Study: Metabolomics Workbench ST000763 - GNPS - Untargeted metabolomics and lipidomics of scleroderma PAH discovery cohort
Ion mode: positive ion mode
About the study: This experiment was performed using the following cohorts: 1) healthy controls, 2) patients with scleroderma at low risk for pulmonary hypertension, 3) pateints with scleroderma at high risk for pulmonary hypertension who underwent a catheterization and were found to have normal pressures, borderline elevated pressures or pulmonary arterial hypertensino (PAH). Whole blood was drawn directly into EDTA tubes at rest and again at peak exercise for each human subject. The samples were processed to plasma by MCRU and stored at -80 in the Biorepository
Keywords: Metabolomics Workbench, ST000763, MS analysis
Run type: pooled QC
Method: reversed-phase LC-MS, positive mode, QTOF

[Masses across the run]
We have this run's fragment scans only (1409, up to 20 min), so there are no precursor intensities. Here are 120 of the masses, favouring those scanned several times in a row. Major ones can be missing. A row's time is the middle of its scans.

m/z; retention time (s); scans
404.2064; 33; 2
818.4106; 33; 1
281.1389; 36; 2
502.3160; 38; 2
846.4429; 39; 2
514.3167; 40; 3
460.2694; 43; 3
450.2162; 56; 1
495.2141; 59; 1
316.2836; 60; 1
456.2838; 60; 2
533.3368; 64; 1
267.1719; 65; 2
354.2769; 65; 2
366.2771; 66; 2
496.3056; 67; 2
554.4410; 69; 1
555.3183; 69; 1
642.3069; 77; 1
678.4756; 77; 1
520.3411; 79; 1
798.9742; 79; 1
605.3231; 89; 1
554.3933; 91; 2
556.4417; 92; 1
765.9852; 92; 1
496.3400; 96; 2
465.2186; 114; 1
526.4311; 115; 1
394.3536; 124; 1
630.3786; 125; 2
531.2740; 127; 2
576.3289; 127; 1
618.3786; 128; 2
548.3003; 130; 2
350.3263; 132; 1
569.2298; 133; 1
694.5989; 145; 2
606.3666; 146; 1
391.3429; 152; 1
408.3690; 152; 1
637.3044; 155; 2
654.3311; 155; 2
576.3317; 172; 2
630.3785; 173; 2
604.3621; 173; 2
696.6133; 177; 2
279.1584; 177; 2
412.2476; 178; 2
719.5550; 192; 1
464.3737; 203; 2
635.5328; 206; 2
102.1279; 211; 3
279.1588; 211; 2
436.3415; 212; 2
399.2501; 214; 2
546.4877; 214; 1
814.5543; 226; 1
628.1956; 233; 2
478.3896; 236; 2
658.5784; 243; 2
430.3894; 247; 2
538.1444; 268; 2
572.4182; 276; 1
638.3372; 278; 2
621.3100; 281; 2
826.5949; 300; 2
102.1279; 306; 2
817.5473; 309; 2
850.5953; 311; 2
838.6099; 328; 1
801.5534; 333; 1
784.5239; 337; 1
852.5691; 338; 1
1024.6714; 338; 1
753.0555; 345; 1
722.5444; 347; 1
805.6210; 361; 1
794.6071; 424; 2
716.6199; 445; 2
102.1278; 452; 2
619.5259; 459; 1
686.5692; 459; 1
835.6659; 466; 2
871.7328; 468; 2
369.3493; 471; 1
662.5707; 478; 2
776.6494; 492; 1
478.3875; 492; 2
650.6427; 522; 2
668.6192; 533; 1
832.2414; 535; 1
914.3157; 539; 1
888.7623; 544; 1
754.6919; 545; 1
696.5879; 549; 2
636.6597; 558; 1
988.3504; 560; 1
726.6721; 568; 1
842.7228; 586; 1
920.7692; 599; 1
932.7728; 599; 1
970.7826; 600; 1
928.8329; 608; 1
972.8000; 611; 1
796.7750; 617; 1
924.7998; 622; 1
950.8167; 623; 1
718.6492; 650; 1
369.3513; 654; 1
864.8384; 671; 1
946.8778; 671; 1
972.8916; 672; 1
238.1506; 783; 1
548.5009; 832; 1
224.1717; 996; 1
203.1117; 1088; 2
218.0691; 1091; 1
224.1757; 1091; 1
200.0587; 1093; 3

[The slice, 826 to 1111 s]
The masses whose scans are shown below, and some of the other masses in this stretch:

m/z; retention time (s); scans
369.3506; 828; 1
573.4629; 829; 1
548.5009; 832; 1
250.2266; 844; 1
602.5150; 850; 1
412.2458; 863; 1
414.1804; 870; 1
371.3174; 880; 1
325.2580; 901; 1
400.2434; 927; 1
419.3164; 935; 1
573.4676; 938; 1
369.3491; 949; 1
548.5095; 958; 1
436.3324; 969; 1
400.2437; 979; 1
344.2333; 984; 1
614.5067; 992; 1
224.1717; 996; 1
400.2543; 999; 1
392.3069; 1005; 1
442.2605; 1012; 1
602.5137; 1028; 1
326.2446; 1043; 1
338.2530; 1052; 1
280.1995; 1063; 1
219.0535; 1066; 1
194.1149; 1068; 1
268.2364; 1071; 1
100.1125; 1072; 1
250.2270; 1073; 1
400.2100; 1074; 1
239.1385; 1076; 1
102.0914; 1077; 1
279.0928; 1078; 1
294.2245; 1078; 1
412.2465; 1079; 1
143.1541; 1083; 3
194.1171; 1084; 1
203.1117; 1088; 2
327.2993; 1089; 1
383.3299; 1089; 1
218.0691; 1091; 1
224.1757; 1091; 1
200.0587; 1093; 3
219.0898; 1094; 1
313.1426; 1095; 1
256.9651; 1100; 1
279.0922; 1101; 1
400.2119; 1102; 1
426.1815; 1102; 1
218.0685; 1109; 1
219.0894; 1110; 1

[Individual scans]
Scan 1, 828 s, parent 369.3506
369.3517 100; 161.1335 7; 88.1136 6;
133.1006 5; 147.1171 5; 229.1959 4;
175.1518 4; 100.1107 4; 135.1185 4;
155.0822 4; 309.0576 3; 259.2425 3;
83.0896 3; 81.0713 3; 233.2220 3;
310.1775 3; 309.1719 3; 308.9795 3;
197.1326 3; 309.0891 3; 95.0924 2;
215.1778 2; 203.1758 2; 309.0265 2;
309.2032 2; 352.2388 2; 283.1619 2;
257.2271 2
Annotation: Best ion formula, uncertain: C27H45+.

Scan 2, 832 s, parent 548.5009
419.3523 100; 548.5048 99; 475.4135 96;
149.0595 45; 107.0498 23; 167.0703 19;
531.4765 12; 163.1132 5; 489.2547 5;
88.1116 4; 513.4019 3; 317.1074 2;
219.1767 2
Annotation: Likely Irganox 1076, CCCCCCCCCCCCCCCCCCOC(=O)CCc1cc(C(C)(C)C)c(O)c(C(C)(C)C)c1 or a close isomer (C35H62O3, [M+NH4]+). Class: Fatty Acyls.
Possible structures for C35H62O3 [M+NH4]+ (probability): Irganox 1076, CCCCCCCCCCCCCCCCCCOC(=O)CCc1cc(C(C)(C)C)c(O)c(C(C)(C)C)c1 (45%); octadecyl 3-(2,3-ditert-butyl-4-hydroxyphenyl)propanoate, CCCCCCCCCCCCCCCCCCOC(=O)CCc1ccc(O)c(C(C)(C)C)c1C(C)(C)C (3%); something else (52%)
Peak formulas, by exact mass: 107.0498 = C7H7O+; 149.0595 = C9H9O2+; 163.1132 = C11H15O+; 167.0703 = C9H11O3+; 419.3523 = C27H47O3+; 475.4135 = C31H55O3+; 531.4765 = C35H63O3+; 548.5048 = precursor

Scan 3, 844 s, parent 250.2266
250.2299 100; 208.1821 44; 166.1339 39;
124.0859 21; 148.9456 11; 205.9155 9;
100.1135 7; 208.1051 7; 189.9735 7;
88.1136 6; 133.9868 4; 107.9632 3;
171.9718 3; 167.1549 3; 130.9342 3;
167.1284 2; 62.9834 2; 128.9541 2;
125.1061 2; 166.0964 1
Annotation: Best ion formula, uncertain: C15H28N3+. A better scan would help confirm this.
Peak formulas, by exact mass: 100.1135 = C6H14N+; 166.1339 = C9H16N3+; 167.1549 = C10H19N2+; 208.1821 = C12H22N3+; 250.2299 = precursor

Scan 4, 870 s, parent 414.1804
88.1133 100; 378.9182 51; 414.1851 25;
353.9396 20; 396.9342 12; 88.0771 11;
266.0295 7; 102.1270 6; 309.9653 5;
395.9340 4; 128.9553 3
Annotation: Fragments with one fitting formula: 88.1133 C5H14N+, 88.0771 C4H10NO+.

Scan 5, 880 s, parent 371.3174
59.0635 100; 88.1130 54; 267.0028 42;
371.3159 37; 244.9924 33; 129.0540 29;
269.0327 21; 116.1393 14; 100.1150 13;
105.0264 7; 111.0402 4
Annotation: Best ion formula, uncertain: C22H43O4+. A better scan would help confirm this.

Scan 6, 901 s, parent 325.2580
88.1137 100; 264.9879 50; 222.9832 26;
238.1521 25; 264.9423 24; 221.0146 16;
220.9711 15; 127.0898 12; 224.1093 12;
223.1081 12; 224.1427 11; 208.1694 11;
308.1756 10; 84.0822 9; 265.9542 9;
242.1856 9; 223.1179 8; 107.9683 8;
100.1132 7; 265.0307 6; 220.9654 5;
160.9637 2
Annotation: Fragments with one fitting formula: 100.1132 C6H14N+, 84.0822 C5H10N+.

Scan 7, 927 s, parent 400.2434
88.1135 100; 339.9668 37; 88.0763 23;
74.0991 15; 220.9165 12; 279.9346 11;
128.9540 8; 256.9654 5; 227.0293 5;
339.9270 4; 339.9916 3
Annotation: Fragments with one fitting formula: 88.1135 C5H14N+, 88.0763 C4H10NO+.

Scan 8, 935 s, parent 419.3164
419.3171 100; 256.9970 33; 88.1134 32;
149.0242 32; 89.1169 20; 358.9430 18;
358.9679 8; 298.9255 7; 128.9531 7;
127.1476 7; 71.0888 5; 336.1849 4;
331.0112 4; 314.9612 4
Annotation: Ion formula C26H43O4+; adduct and structure open. A better scan would help confirm this.

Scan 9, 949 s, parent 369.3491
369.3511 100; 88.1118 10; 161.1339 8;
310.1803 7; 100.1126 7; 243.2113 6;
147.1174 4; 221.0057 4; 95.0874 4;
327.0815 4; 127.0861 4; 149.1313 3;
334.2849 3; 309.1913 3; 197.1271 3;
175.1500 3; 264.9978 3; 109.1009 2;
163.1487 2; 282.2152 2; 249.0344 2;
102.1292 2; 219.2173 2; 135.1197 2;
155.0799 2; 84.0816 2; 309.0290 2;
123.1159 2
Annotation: Fragments with one fitting formula: 163.1487 C12H19+, 161.1339 C12H17+, 147.1174 C11H15+, 109.1009 C8H13+, 102.1292 C6H16N+, 100.1126 C6H14N+, 88.1118 C5H14N+, 84.0816 C5H10N+. Commonly read as 84.0816 (lysine or pipecolate immonium), though other structures fit.

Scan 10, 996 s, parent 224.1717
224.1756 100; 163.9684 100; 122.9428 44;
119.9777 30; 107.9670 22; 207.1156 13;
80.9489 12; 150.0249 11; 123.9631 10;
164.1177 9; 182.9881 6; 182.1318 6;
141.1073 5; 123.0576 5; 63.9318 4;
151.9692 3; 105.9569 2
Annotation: Likely inorganic or metal-containing ion.

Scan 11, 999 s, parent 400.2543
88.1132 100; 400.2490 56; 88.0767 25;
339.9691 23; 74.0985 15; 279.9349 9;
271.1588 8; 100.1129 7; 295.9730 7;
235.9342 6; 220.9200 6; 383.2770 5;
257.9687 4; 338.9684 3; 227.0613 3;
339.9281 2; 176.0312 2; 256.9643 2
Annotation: Fragments with one fitting formula: 100.1129 C6H14N+, 88.1132 C5H14N+, 88.0767 C4H10NO+.

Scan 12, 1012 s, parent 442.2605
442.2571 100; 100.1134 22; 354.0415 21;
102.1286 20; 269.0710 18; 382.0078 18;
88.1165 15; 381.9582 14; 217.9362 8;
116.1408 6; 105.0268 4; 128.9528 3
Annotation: Fragments with one fitting formula: 102.1286 C6H16N+, 100.1134 C6H14N+.

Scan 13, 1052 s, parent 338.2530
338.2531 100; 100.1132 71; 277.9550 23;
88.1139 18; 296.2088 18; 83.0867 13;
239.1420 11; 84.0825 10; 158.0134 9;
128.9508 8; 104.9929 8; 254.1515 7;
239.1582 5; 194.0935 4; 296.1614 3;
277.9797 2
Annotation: Losses from the precursor: C3H6 to 296.2088. Fragments with one fitting formula: 100.1132 C6H14N+, 83.0867 C6H11+.

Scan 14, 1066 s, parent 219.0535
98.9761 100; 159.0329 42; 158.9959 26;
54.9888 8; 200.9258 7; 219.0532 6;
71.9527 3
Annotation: Likely metal adduct ion.

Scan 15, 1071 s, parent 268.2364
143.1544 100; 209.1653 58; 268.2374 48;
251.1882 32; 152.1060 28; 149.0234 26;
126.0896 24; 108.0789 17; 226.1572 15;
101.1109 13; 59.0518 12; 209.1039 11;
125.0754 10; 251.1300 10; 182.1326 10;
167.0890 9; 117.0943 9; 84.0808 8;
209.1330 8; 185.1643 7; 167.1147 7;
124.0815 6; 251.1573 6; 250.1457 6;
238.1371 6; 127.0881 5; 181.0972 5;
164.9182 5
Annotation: Losses from the precursor: C3H9N to 209.1653. Fragments with one fitting formula: 143.1544 C8H19N2+.

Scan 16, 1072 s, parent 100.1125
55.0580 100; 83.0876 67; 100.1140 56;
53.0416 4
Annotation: Ion formula C6H14N+; adduct and structure open.

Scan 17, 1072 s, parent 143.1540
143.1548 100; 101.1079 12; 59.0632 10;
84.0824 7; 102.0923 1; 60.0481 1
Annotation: C8H19N2+; most likely C8H18N2 as [M+H]+. No structure assigned.

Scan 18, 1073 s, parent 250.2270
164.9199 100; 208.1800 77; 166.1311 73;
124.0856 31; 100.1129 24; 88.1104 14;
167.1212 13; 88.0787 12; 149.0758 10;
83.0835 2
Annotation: Losses from the precursor: C3H6 to 208.1800. Fragments with one fitting formula: 100.1129 C6H14N+.

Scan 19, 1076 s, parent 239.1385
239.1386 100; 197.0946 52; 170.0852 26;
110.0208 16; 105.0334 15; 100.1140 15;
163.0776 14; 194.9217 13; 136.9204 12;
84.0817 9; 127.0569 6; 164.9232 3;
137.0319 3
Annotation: Best ion formula, uncertain: C12H19N2O3+. This ion alone may not settle the call.

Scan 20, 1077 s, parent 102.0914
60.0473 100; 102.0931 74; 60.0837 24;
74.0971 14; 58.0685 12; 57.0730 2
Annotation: Best ion formula, uncertain: C5H12NO+.

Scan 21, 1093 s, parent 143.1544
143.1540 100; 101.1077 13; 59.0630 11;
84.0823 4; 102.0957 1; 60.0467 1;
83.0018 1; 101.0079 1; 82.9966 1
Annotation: C8H19N2+; most likely C8H18N2 as [M+H]+. No structure assigned. Class: Organonitrogen compounds.
Possible structures for C8H18N2 [M+H]+ (probability): N,N'-di(propan-2-yl)ethene-1,2-diamine, CC(C)NC=CNC(C)C (6%); N,N'-di(propan-2-yl)ethanimidamide, CC(=NC(C)C)NC(C)C (6%); something else (88%)
Peak formulas, by exact mass: 84.0823 = C5H10N+; 101.1077 = C5H13N2+; 143.1540 = precursor

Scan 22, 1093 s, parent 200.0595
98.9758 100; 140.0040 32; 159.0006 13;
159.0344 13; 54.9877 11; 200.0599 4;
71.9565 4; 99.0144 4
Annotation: Likely calcium adduct ion: CaC7H14NO3+.

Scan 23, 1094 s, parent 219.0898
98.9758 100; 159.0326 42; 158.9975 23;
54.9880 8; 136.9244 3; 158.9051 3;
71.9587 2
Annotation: Likely metal adduct ion.

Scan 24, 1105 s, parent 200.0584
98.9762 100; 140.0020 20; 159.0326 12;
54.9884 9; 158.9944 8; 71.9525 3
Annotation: Likely calcium adduct ion: CaC7H14NO3+.

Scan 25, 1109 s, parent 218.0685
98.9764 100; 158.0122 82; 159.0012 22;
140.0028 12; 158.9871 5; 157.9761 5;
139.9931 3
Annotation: Likely calcium adduct ion: CaC5H17NO4Na+.

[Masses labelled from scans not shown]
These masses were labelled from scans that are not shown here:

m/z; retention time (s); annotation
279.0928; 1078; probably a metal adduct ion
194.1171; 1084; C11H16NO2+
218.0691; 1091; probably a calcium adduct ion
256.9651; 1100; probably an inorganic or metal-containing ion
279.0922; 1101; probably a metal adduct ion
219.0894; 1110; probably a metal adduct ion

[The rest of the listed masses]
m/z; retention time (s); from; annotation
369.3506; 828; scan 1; tentatively C27H45+
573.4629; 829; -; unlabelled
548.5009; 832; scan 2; likely Irganox 1076 or an isomer, C35H62O3 [M+NH4]+, usually a lab contaminant
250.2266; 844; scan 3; tentatively C15H28N3+
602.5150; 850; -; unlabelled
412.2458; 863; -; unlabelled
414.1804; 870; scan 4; unlabelled
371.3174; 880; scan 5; tentatively C22H43O4+
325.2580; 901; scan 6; unlabelled
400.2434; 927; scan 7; unlabelled
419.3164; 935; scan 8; probably C26H43O4+
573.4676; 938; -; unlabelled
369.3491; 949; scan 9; unlabelled
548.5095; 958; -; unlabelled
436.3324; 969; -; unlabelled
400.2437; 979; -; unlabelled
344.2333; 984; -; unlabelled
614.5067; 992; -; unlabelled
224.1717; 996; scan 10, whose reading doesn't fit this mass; unlabelled
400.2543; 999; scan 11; unlabelled
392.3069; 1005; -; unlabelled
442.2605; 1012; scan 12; unlabelled
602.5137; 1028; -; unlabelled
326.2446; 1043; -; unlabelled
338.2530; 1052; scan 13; unlabelled
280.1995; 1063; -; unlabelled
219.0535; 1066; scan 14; probably a metal adduct ion
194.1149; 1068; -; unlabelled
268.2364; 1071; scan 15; unlabelled
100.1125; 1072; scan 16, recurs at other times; probably C6H14N+ (perhaps background, or a peak's tail)
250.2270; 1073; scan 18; unlabelled
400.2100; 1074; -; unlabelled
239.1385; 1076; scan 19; tentatively C12H19N2O3+
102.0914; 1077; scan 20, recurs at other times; tentatively C5H12NO+ (perhaps background, or a peak's tail)
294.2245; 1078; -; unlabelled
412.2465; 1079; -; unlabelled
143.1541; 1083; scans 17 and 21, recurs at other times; probably C8H18N2 [M+H]+ (perhaps background, or a peak's tail)
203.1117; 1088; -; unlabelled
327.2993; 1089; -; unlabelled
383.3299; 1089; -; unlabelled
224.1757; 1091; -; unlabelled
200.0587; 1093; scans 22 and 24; probably a calcium adduct ion
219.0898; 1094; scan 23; probably a metal adduct ion
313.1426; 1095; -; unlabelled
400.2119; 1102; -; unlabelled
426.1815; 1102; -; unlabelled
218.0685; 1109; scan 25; probably a calcium adduct ion